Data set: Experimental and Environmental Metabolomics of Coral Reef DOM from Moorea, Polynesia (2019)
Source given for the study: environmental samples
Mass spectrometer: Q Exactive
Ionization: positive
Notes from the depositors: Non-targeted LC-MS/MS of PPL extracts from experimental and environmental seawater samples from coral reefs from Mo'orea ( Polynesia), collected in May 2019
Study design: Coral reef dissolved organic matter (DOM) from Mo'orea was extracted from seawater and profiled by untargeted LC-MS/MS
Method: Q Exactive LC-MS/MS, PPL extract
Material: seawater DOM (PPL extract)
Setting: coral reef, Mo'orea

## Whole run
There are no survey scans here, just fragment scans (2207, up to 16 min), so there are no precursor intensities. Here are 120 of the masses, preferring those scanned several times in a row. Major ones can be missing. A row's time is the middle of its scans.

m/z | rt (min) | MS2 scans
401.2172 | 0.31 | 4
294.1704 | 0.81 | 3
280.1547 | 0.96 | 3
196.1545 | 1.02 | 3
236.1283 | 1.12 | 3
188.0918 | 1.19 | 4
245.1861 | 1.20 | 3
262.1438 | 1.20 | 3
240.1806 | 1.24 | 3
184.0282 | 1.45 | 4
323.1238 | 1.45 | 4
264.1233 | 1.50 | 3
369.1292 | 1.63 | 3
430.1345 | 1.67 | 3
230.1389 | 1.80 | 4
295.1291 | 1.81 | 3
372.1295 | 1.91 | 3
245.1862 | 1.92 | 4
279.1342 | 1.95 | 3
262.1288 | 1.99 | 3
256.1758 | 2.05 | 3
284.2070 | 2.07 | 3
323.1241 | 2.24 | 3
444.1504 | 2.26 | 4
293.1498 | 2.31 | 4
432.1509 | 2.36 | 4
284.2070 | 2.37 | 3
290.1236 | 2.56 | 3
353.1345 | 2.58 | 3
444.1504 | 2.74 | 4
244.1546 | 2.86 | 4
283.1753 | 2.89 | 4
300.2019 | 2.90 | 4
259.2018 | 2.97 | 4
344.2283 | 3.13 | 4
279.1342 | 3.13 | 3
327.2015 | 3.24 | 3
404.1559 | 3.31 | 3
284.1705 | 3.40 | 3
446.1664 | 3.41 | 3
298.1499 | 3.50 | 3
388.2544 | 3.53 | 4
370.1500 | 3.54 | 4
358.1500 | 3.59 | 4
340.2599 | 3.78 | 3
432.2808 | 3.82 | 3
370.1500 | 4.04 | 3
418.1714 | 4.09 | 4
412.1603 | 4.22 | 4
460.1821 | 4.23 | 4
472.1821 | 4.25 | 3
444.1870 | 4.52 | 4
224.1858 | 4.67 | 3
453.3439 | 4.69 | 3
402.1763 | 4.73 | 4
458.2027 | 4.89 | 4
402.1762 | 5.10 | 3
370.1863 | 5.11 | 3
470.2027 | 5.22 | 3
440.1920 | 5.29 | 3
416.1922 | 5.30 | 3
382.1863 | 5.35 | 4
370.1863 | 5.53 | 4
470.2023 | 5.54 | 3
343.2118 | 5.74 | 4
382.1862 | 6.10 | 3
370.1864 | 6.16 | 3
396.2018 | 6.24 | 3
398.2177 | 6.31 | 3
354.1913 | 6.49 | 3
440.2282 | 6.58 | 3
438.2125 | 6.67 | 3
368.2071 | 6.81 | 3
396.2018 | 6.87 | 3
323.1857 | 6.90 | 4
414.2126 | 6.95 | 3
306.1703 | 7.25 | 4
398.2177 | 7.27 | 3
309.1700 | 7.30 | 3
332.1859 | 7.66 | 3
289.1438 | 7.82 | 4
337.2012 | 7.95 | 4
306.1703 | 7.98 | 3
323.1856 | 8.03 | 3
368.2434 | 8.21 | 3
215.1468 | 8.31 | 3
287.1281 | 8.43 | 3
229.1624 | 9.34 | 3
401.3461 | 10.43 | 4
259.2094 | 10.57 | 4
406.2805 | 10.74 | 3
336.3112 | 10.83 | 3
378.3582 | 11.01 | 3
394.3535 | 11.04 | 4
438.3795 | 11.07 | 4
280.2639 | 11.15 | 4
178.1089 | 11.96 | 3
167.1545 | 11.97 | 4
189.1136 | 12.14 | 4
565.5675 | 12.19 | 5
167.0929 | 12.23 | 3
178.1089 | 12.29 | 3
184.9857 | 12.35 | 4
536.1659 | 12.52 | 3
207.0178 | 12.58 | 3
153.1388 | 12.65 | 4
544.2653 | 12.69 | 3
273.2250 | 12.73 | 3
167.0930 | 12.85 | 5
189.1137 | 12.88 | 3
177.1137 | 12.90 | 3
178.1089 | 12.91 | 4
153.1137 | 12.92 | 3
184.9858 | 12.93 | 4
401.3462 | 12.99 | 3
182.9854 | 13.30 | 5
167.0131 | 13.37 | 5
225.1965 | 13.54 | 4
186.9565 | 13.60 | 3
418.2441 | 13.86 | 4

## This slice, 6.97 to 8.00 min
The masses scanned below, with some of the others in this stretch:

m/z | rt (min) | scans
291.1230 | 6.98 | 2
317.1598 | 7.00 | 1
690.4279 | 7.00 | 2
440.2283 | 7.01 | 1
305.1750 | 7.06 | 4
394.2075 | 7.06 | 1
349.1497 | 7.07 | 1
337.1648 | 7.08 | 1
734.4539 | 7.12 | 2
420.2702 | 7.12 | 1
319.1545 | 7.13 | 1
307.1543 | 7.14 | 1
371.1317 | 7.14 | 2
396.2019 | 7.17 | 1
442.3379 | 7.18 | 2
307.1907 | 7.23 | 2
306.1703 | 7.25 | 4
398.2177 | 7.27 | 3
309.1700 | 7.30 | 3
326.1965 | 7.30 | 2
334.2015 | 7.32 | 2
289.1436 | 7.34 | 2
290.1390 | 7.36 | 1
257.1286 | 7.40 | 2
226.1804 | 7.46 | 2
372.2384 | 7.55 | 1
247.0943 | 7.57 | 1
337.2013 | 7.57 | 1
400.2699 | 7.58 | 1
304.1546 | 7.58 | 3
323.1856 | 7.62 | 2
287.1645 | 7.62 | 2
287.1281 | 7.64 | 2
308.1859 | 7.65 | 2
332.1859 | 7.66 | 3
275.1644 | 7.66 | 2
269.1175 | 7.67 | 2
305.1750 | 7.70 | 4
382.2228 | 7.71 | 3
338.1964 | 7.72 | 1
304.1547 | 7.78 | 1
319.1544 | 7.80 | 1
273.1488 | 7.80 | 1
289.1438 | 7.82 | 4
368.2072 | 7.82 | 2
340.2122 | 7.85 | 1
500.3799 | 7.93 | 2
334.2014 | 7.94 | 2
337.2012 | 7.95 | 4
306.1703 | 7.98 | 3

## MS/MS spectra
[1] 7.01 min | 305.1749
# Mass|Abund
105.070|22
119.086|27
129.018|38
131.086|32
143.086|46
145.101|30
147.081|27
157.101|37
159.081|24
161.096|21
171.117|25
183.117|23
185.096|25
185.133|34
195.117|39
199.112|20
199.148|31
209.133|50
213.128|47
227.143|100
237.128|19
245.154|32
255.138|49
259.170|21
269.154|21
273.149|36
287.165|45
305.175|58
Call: The ion is C18H25O4+. Confidence 1.00.
Annotated peaks:
- 305.175 C18H25O4+ precursor
- 287.165 C18H23O3+
- 273.149 C17H21O3+
- 269.154 C18H21O2+
- 259.170 C17H23O2+
- 255.138 C17H19O2+
- 245.154 C16H21O2+
- 237.128 C17H17O+
- 227.143 C16H19O+
- 213.128 C15H17O+
- 209.133 C16H17+
- 199.148 C15H19+
- 199.112 C14H15O+
- 195.117 C15H15+
- 185.133 C14H17+
- 185.096 C13H13O+
- 183.117 C14H15+
- 171.117 C13H15+
- 161.096 C11H13O+
- 159.081 C11H11O+
- 157.101 C12H13+
- 147.081 C10H11O+
- 145.101 C11H13+
- 143.086 C11H11+
- 131.086 C10H11+
- 129.018 C5H5O4+
- 119.086 C9H11+
- 105.070 C8H9+

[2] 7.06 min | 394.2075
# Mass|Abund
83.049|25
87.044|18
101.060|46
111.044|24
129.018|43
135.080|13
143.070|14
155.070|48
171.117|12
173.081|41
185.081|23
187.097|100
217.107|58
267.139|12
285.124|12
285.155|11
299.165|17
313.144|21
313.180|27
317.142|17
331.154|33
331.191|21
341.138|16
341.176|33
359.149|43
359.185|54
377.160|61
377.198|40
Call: Tentative composition C17H32NO9+. This ion alone may not settle the call. Confidence 0.71.
Annotated peaks:
- 285.155 C11H25O8+
- 217.107 C10H17O5+
- 187.097 C9H15O4+
- 185.081 C9H13O4+
- 173.081 C8H13O4+
- 171.117 C13H15+
- 155.070 C8H11O3+
- 143.070 C7H11O3+
- 135.080 C9H11O+
- 129.018 C5H5O4+
- 111.044 C6H7O2+
- 101.060 C5H9O2+
- 87.044 C4H7O2+
- 83.049 C5H7O+

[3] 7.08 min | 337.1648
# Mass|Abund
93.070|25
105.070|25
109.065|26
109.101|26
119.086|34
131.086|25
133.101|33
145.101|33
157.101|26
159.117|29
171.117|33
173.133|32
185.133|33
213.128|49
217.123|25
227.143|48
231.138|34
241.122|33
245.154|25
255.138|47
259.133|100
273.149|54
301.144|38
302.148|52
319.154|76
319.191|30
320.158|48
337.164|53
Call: Likely formula C18H24O6 ([M+H]+, ion C18H25O6+). Confidence 0.95.
Annotated peaks:
- 337.164 C18H25O6+ precursor
- 319.154 C18H23O5+
- 301.144 C18H21O4+
- 273.149 C17H21O3+
- 259.133 C16H19O3+
- 255.138 C17H19O2+
- 245.154 C16H21O2+
- 241.122 C16H17O2+
- 231.138 C15H19O2+
- 227.143 C16H19O+
- 217.123 C14H17O2+
- 213.128 C15H17O+
- 185.133 C14H17+
- 173.133 C13H17+
- 171.117 C13H15+
- 159.117 C12H15+
- 157.101 C12H13+
- 145.101 C11H13+
- 133.101 C10H13+
- 131.086 C10H11+
- 119.086 C9H11+
- 109.101 C8H13+
- 109.065 C7H9O+
- 105.070 C8H9+
- 93.070 C7H9+

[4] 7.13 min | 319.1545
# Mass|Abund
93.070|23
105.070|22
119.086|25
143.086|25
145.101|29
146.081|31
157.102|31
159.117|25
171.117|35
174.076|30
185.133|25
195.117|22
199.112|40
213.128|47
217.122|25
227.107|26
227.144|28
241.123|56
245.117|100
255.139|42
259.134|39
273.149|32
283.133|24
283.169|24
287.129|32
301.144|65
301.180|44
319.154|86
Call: Elutes with scan 3, and the two masses fit one molecule, C18H24O6, as [M+H]+ there and [M+H-H2O]+ here. So this ion is probably C18H23O5+.
Annotated peaks:
- 319.154 C18H23O5+ precursor
- 301.144 C18H21O4+
- 287.129 C17H19O4+
- 283.133 C18H19O3+
- 273.149 C17H21O3+
- 259.134 C16H19O3+
- 255.139 C17H19O2+
- 245.117 C15H17O3+
- 241.123 C16H17O2+
- 227.144 C16H19O+
- 227.107 C15H15O2+
- 217.122 C14H17O2+
- 213.128 C15H17O+
- 199.112 C14H15O+
- 195.117 C15H15+
- 185.133 C14H17+
- 171.117 C13H15+
- 159.117 C12H15+
- 157.102 C12H13+
- 145.101 C11H13+
- 143.086 C11H11+
- 119.086 C9H11+
- 105.070 C8H9+
- 93.070 C7H9+

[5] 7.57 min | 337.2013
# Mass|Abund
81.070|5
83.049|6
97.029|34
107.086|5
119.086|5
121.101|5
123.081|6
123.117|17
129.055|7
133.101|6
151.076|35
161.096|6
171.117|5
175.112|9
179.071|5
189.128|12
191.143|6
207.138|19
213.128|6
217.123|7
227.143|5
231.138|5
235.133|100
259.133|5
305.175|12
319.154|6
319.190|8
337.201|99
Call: The ion is C19H29O5+. Confidence 1.00.
Annotated peaks:
- 337.201 C19H29O5+ precursor
- 319.190 C19H27O4+
- 305.175 C18H25O4+
- 259.133 C16H19O3+
- 235.133 C14H19O3+
- 231.138 C15H19O2+
- 227.143 C16H19O+
- 217.123 C14H17O2+
- 207.138 C13H19O2+
- 191.143 C13H19O+
- 189.128 C13H17O+
- 179.071 C10H11O3+
- 175.112 C12H15O+
- 171.117 C13H15+
- 161.096 C11H13O+
- 151.076 C9H11O2+
- 133.101 C10H13+
- 129.055 C6H9O3+
- 123.117 C9H15+
- 123.081 C8H11O+
- 121.101 C9H13+
- 119.086 C9H11+
- 107.086 C8H11+
- 97.029 C5H5O2+
- 83.049 C5H7O+
- 81.070 C6H9+

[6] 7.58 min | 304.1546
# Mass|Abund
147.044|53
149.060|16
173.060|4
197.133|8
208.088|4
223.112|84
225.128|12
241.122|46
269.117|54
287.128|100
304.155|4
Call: Likely formula C17H18O4 ([M+NH4]+, ion C17H22NO4+). Confidence 0.96.
Annotated peaks:
- 304.155 C17H22NO4+ precursor
- 287.128 C17H19O4+
- 269.117 C17H17O3+
- 241.122 C16H17O2+
- 225.128 C16H17O+
- 223.112 C16H15O+
- 197.133 C15H17+
- 173.060 C11H9O2+
- 149.060 C9H9O2+
- 147.044 C9H7O2+

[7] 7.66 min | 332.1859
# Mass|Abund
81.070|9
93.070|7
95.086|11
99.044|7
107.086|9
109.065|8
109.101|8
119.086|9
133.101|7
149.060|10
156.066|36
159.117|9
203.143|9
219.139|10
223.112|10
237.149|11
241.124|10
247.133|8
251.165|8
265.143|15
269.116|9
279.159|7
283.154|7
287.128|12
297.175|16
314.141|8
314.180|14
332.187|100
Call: The ion is C19H26NO4+. Confidence 0.99.
Annotated peaks:
- 332.187 C19H26NO4+ precursor
- 287.128 C17H19O4+
- 279.159 C16H23O4+
- 265.143 C15H21O4+
- 251.165 C15H23O3+
- 247.133 C15H19O3+
- 237.149 C14H21O3+
- 223.112 C16H15O+
- 219.139 C14H19O2+
- 203.143 C14H19O+
- 159.117 C12H15+
- 156.066 C7H10NO3+
- 149.060 C9H9O2+
- 133.101 C10H13+
- 119.086 C9H11+
- 109.101 C8H13+
- 109.065 C7H9O+
- 107.086 C8H11+
- 99.044 C5H7O2+
- 95.086 C7H11+
- 93.070 C7H9+
- 81.070 C6H9+

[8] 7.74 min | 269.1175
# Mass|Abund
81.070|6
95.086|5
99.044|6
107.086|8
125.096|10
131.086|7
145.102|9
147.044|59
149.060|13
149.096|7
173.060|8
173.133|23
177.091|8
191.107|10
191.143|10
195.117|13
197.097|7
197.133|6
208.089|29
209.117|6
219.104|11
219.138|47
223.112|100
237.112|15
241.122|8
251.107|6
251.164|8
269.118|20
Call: The ion is C17H17O3+. Confidence 1.00.
Annotated peaks:
- 269.118 C17H17O3+ precursor
- 251.107 C17H15O2+
- 241.122 C16H17O2+
- 223.112 C16H15O+
- 208.089 C15H12O+•
- 197.133 C15H17+
- 197.097 C14H13O+
- 195.117 C15H15+
- 177.091 C11H13O2+
- 173.060 C11H9O2+
- 149.096 C10H13O+
- 149.060 C9H9O2+
- 147.044 C9H7O2+
- 145.102 C11H13+
- 131.086 C10H11+
- 107.086 C8H11+
- 99.044 C5H7O2+
- 95.086 C7H11+
- 81.070 C6H9+

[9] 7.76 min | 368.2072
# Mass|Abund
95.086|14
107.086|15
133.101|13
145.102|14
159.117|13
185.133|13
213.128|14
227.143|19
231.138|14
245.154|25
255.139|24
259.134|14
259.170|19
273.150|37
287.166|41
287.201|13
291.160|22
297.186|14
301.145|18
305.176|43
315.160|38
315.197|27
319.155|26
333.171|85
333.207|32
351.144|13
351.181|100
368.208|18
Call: Likely formula C19H26O6 ([M+NH4]+, ion C19H30NO6+). Confidence 0.97.
Annotated peaks:
- 368.208 C19H30NO6+ precursor
- 351.181 C19H27O6+
- 333.171 C19H25O5+
- 319.155 C18H23O5+
- 315.160 C19H23O4+
- 305.176 C18H25O4+
- 301.145 C18H21O4+
- 291.160 C17H23O4+
- 287.166 C18H23O3+
- 273.150 C17H21O3+
- 259.170 C17H23O2+
- 255.139 C17H19O2+
- 245.154 C16H21O2+
- 231.138 C15H19O2+
- 227.143 C16H19O+
- 185.133 C14H17+
- 159.117 C12H15+
- 145.102 C11H13+
- 133.101 C10H13+
- 107.086 C8H11+
- 95.086 C7H11+

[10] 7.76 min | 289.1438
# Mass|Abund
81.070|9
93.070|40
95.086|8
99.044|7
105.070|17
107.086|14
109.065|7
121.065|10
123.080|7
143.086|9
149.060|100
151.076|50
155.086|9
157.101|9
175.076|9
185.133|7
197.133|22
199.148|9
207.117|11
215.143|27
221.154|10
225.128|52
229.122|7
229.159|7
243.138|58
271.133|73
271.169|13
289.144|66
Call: The ion is C17H21O4+. Confidence 1.00.
Annotated peaks:
- 289.144 C17H21O4+ precursor
- 271.133 C17H19O3+
- 243.138 C16H19O2+
- 229.122 C15H17O2+
- 225.128 C16H17O+
- 215.143 C15H19O+
- 207.117 C16H15+
- 199.148 C15H19+
- 197.133 C15H17+
- 185.133 C14H17+
- 175.076 C11H11O2+
- 157.101 C12H13+
- 155.086 C12H11+
- 151.076 C9H11O2+
- 149.060 C9H9O2+
- 143.086 C11H11+
- 123.080 C8H11O+
- 121.065 C8H9O+
- 109.065 C7H9O+
- 107.086 C8H11+
- 105.070 C8H9+
- 99.044 C5H7O2+
- 95.086 C7H11+
- 93.070 C7H9+
- 81.070 C6H9+

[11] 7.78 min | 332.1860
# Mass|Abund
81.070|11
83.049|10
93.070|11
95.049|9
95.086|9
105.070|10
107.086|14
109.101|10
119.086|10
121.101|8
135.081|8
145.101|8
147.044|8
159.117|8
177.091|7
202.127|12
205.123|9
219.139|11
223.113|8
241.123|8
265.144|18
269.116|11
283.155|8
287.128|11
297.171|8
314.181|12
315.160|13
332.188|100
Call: The ion is C19H26NO4+. Confidence 0.99.
Annotated peaks:
- 332.188 C19H26NO4+ precursor
- 315.160 C19H23O4+
- 287.128 C17H19O4+
- 265.144 C15H21O4+
- 241.123 C16H17O2+
- 223.113 C16H15O+
- 219.139 C14H19O2+
- 205.123 C13H17O2+
- 177.091 C11H13O2+
- 159.117 C12H15+
- 147.044 C9H7O2+
- 145.101 C11H13+
- 135.081 C9H11O+
- 121.101 C9H13+
- 119.086 C9H11+
- 109.101 C8H13+
- 107.086 C8H11+
- 105.070 C8H9+
- 95.086 C7H11+
- 95.049 C6H7O+
- 93.070 C7H9+
- 83.049 C5H7O+
- 81.070 C6H9+

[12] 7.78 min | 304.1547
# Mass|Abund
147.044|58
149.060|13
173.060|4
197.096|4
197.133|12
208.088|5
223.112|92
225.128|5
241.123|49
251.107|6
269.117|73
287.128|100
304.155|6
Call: Likely formula C17H18O4 ([M+NH4]+, ion C17H22NO4+). Confidence 0.96.
Annotated peaks:
- 304.155 C17H22NO4+ precursor
- 287.128 C17H19O4+
- 269.117 C17H17O3+
- 251.107 C17H15O2+
- 241.123 C16H17O2+
- 225.128 C16H17O+
- 223.112 C16H15O+
- 197.133 C15H17+
- 197.096 C14H13O+
- 173.060 C11H9O2+
- 149.060 C9H9O2+
- 147.044 C9H7O2+

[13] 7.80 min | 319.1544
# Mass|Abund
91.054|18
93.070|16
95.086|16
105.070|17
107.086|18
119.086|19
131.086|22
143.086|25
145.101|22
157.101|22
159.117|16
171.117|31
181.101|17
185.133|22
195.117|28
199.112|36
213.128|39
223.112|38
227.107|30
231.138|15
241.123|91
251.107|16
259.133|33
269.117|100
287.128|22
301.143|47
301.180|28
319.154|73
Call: The ion is C18H23O5+. Confidence 1.00.
Annotated peaks:
- 319.154 C18H23O5+ precursor
- 301.143 C18H21O4+
- 287.128 C17H19O4+
- 269.117 C17H17O3+
- 259.133 C16H19O3+
- 251.107 C17H15O2+
- 241.123 C16H17O2+
- 231.138 C15H19O2+
- 227.107 C15H15O2+
- 223.112 C16H15O+
- 213.128 C15H17O+
- 199.112 C14H15O+
- 195.117 C15H15+
- 185.133 C14H17+
- 181.101 C14H13+
- 171.117 C13H15+
- 159.117 C12H15+
- 157.101 C12H13+
- 145.101 C11H13+
- 143.086 C11H11+
- 131.086 C10H11+
- 119.086 C9H11+
- 107.086 C8H11+
- 105.070 C8H9+
- 95.086 C7H11+
- 93.070 C7H9+
- 91.054 C7H7+

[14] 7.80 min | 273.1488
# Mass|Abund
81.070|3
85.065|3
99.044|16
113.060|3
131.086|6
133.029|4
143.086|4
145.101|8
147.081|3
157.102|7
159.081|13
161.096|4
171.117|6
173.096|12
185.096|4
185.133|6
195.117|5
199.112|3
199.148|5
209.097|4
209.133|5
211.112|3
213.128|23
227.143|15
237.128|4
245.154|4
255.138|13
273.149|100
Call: The ion is C17H21O3+. Confidence 1.00.
Annotated peaks:
- 273.149 C17H21O3+ precursor
- 255.138 C17H19O2+
- 245.154 C16H21O2+
- 237.128 C17H17O+
- 227.143 C16H19O+
- 213.128 C15H17O+
- 211.112 C15H15O+
- 209.133 C16H17+
- 209.097 C15H13O+
- 199.148 C15H19+
- 199.112 C14H15O+
- 195.117 C15H15+
- 185.133 C14H17+
- 185.096 C13H13O+
- 173.096 C12H13O+
- 171.117 C13H15+
- 161.096 C11H13O+
- 159.081 C11H11O+
- 157.102 C12H13+
- 147.081 C10H11O+
- 145.101 C11H13+
- 143.086 C11H11+
- 133.029 C8H5O2+
- 131.086 C10H11+
- 113.060 C6H9O2+
- 99.044 C5H7O2+
- 85.065 C5H9O+
- 81.070 C6H9+

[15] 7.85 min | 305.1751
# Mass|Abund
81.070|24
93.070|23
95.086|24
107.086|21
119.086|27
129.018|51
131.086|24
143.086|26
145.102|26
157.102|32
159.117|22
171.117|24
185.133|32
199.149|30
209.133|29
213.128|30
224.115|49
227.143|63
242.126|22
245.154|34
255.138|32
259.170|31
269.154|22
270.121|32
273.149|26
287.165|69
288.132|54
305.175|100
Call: The ion is C18H25O4+. Confidence 1.00.
Annotated peaks:
- 305.175 C18H25O4+ precursor
- 287.165 C18H23O3+
- 273.149 C17H21O3+
- 269.154 C18H21O2+
- 259.170 C17H23O2+
- 255.138 C17H19O2+
- 245.154 C16H21O2+
- 227.143 C16H19O+
- 213.128 C15H17O+
- 209.133 C16H17+
- 199.149 C15H19+
- 185.133 C14H17+
- 171.117 C13H15+
- 159.117 C12H15+
- 157.102 C12H13+
- 145.102 C11H13+
- 143.086 C11H11+
- 131.086 C10H11+
- 129.018 C5H5O4+
- 119.086 C9H11+
- 107.086 C8H11+
- 95.086 C7H11+
- 93.070 C7H9+
- 81.070 C6H9+

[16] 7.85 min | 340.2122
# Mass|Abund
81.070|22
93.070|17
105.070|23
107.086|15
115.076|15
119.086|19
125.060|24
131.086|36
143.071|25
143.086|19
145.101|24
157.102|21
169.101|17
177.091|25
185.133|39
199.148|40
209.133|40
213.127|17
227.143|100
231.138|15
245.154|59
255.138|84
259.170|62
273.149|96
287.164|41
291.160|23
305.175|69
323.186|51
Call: Likely formula C18H26O5 ([M+NH4]+, ion C18H30NO5+). Confidence 0.99.
Annotated peaks:
- 323.186 C18H27O5+
- 305.175 C18H25O4+
- 291.160 C17H23O4+
- 287.164 C18H23O3+
- 273.149 C17H21O3+
- 259.170 C17H23O2+
- 255.138 C17H19O2+
- 245.154 C16H21O2+
- 231.138 C15H19O2+
- 227.143 C16H19O+
- 213.127 C15H17O+
- 209.133 C16H17+
- 199.148 C15H19+
- 185.133 C14H17+
- 177.091 C11H13O2+
- 169.101 C13H13+
- 157.102 C12H13+
- 145.101 C11H13+
- 143.086 C11H11+
- 143.071 C7H11O3+
- 131.086 C10H11+
- 125.060 C7H9O2+
- 119.086 C9H11+
- 115.076 C6H11O2+
- 107.086 C8H11+
- 105.070 C8H9+
- 93.070 C7H9+
- 81.070 C6H9+

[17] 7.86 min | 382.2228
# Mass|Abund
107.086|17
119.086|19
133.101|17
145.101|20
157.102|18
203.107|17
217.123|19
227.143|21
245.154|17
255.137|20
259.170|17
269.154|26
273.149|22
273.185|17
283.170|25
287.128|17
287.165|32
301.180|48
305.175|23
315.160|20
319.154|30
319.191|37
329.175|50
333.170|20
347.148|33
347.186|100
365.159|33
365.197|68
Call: Likely formula C20H28O6 ([M+NH4]+, ion C20H32NO6+). Confidence 0.96.
Annotated peaks:
- 365.197 C20H29O6+
- 347.186 C20H27O5+
- 333.170 C19H25O5+
- 329.175 C20H25O4+
- 319.191 C19H27O4+
- 319.154 C18H23O5+
- 315.160 C19H23O4+
- 305.175 C18H25O4+
- 301.180 C19H25O3+
- 287.165 C18H23O3+
- 287.128 C17H19O4+
- 283.170 C19H23O2+
- 273.185 C18H25O2+
- 273.149 C17H21O3+
- 269.154 C18H21O2+
- 259.170 C17H23O2+
- 255.137 C17H19O2+
- 245.154 C16H21O2+
- 217.123 C14H17O2+
- 203.107 C13H15O2+
- 157.102 C12H13+
- 145.101 C11H13+
- 133.101 C10H13+
- 119.086 C9H11+
- 107.086 C8H11+

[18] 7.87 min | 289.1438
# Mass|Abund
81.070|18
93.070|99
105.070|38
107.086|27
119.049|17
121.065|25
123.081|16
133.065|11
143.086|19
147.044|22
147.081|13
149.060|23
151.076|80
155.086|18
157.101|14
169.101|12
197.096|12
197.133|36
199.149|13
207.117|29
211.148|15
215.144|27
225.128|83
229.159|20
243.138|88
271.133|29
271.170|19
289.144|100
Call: The ion is C17H21O4+. Confidence 1.00.
Annotated peaks:
- 289.144 C17H21O4+ precursor
- 271.133 C17H19O3+
- 243.138 C16H19O2+
- 225.128 C16H17O+
- 215.144 C15H19O+
- 211.148 C16H19+
- 207.117 C16H15+
- 199.149 C15H19+
- 197.133 C15H17+
- 197.096 C14H13O+
- 169.101 C13H13+
- 157.101 C12H13+
- 155.086 C12H11+
- 151.076 C9H11O2+
- 149.060 C9H9O2+
- 147.081 C10H11O+
- 147.044 C9H7O2+
- 143.086 C11H11+
- 133.065 C9H9O+
- 123.081 C8H11O+
- 121.065 C8H9O+
- 119.049 C8H7O+
- 107.086 C8H11+
- 105.070 C8H9+
- 93.070 C7H9+
- 81.070 C6H9+

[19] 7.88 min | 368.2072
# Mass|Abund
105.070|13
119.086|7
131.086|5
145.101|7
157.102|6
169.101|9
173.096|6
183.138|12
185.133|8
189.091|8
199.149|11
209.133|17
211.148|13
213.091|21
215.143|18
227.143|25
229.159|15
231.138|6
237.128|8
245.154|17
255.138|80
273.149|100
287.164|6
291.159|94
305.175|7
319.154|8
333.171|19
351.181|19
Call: Likely formula C19H26O6 ([M+NH4]+, ion C19H30NO6+). Confidence 1.00.
Annotated peaks:
- 351.181 C19H27O6+
- 333.171 C19H25O5+
- 319.154 C18H23O5+
- 305.175 C18H25O4+
- 291.159 C17H23O4+
- 287.164 C18H23O3+
- 273.149 C17H21O3+
- 255.138 C17H19O2+
- 245.154 C16H21O2+
- 237.128 C17H17O+
- 231.138 C15H19O2+
- 229.159 C16H21O+
- 227.143 C16H19O+
- 215.143 C15H19O+
- 211.148 C16H19+
- 209.133 C16H17+
- 199.149 C15H19+
- 189.091 C12H13O2+
- 185.133 C14H17+
- 183.138 C11H19O2+
- 173.096 C12H13O+
- 169.101 C13H13+
- 157.102 C12H13+
- 145.101 C11H13+
- 131.086 C10H11+
- 119.086 C9H11+
- 105.070 C8H9+

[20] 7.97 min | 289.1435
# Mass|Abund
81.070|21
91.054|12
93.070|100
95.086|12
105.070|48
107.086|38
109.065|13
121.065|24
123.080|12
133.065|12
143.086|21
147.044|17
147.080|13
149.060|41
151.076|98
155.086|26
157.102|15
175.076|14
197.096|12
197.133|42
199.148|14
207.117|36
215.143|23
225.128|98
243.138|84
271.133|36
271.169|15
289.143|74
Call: The ion is C17H21O4+. Confidence 1.00.
Annotated peaks:
- 289.143 C17H21O4+ precursor
- 271.133 C17H19O3+
- 243.138 C16H19O2+
- 225.128 C16H17O+
- 215.143 C15H19O+
- 207.117 C16H15+
- 199.148 C15H19+
- 197.133 C15H17+
- 197.096 C14H13O+
- 175.076 C11H11O2+
- 157.102 C12H13+
- 155.086 C12H11+
- 151.076 C9H11O2+
- 149.060 C9H9O2+
- 147.080 C10H11O+
- 147.044 C9H7O2+
- 143.086 C11H11+
- 133.065 C9H9O+
- 123.080 C8H11O+
- 121.065 C8H9O+
- 109.065 C7H9O+
- 107.086 C8H11+
- 105.070 C8H9+
- 95.086 C7H11+
- 93.070 C7H9+
- 91.054 C7H7+
- 81.070 C6H9+

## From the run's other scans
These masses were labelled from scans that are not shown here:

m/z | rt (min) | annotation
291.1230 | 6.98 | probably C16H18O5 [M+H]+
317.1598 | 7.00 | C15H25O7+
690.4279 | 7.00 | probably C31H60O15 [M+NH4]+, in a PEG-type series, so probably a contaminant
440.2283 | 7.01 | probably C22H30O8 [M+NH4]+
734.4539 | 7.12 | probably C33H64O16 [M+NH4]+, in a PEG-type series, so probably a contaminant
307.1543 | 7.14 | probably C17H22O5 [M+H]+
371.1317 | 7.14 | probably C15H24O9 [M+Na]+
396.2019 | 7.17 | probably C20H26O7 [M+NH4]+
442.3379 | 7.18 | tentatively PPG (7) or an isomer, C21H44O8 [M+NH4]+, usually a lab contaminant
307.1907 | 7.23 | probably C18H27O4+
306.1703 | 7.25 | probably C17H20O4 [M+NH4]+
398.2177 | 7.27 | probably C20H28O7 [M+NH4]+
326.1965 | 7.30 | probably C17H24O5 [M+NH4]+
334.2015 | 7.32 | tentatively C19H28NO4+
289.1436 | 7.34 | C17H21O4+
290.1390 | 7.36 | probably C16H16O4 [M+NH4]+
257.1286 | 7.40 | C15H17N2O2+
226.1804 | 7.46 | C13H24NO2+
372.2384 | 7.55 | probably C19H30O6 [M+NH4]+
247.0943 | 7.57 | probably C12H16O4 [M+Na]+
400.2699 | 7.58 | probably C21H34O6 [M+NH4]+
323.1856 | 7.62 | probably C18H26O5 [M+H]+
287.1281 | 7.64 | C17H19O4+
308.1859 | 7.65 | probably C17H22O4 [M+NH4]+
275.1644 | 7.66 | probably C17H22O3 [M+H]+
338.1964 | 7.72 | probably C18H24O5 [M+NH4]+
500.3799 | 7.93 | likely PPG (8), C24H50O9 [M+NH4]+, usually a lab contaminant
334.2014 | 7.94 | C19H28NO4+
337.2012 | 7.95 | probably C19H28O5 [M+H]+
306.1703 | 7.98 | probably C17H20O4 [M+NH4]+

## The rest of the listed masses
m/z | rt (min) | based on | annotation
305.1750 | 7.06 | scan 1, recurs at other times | C18H25O4+ (perhaps background, or a peak's tail)
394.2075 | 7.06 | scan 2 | tentatively C17H32NO9+
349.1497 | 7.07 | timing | probably [M+H]+ of the molecule that gives 371.1317 (C15H24O9)
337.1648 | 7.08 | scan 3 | probably C18H24O6 [M+H]+
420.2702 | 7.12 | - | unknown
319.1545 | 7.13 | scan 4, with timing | probably [M+H-H2O]+ of the molecule that gives 337.1648 (C18H24O6)
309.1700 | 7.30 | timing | probably [M+H]+ of the molecule that gives 326.1965 (C17H24O5)
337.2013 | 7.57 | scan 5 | C19H29O5+
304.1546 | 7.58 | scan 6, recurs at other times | probably C17H18O4 [M+NH4]+ (perhaps background, or a peak's tail)
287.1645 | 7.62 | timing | probably [M+H-2H2O]+ of the molecule that gives 323.1856 (C18H26O5)
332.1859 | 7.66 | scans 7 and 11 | C19H26NO4+
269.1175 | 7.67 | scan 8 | C17H17O3+
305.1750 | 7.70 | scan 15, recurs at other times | C18H25O4+ (perhaps background, or a peak's tail)
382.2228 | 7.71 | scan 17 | probably C20H28O6 [M+NH4]+
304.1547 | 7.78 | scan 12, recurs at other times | probably C17H18O4 [M+NH4]+ (perhaps background, or a peak's tail)
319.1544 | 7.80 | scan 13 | C18H23O5+
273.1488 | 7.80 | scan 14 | C17H21O3+
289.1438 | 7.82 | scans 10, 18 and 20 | C17H21O4+
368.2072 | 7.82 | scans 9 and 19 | probably C19H26O6 [M+NH4]+
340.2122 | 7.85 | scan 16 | probably C18H26O5 [M+NH4]+

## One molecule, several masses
- At 7.08 min, 2 masses probably come from one molecule, C18H24O6: 337.1648 [M+H]+ and 319.1545 [M+H-H2O]+.
- At 7.14 min, 2 masses probably come from one molecule, C15H24O9: 371.1317 [M+Na]+ and 349.1497 [M+H]+.
- At 7.30 min, 2 masses probably come from one molecule, C17H24O5: 326.1965 [M+NH4]+ and 309.1700 [M+H]+.
- At 7.62 min, 2 masses probably come from one molecule, C18H26O5: 323.1856 [M+H]+ and 287.1645 [M+H-2H2O]+.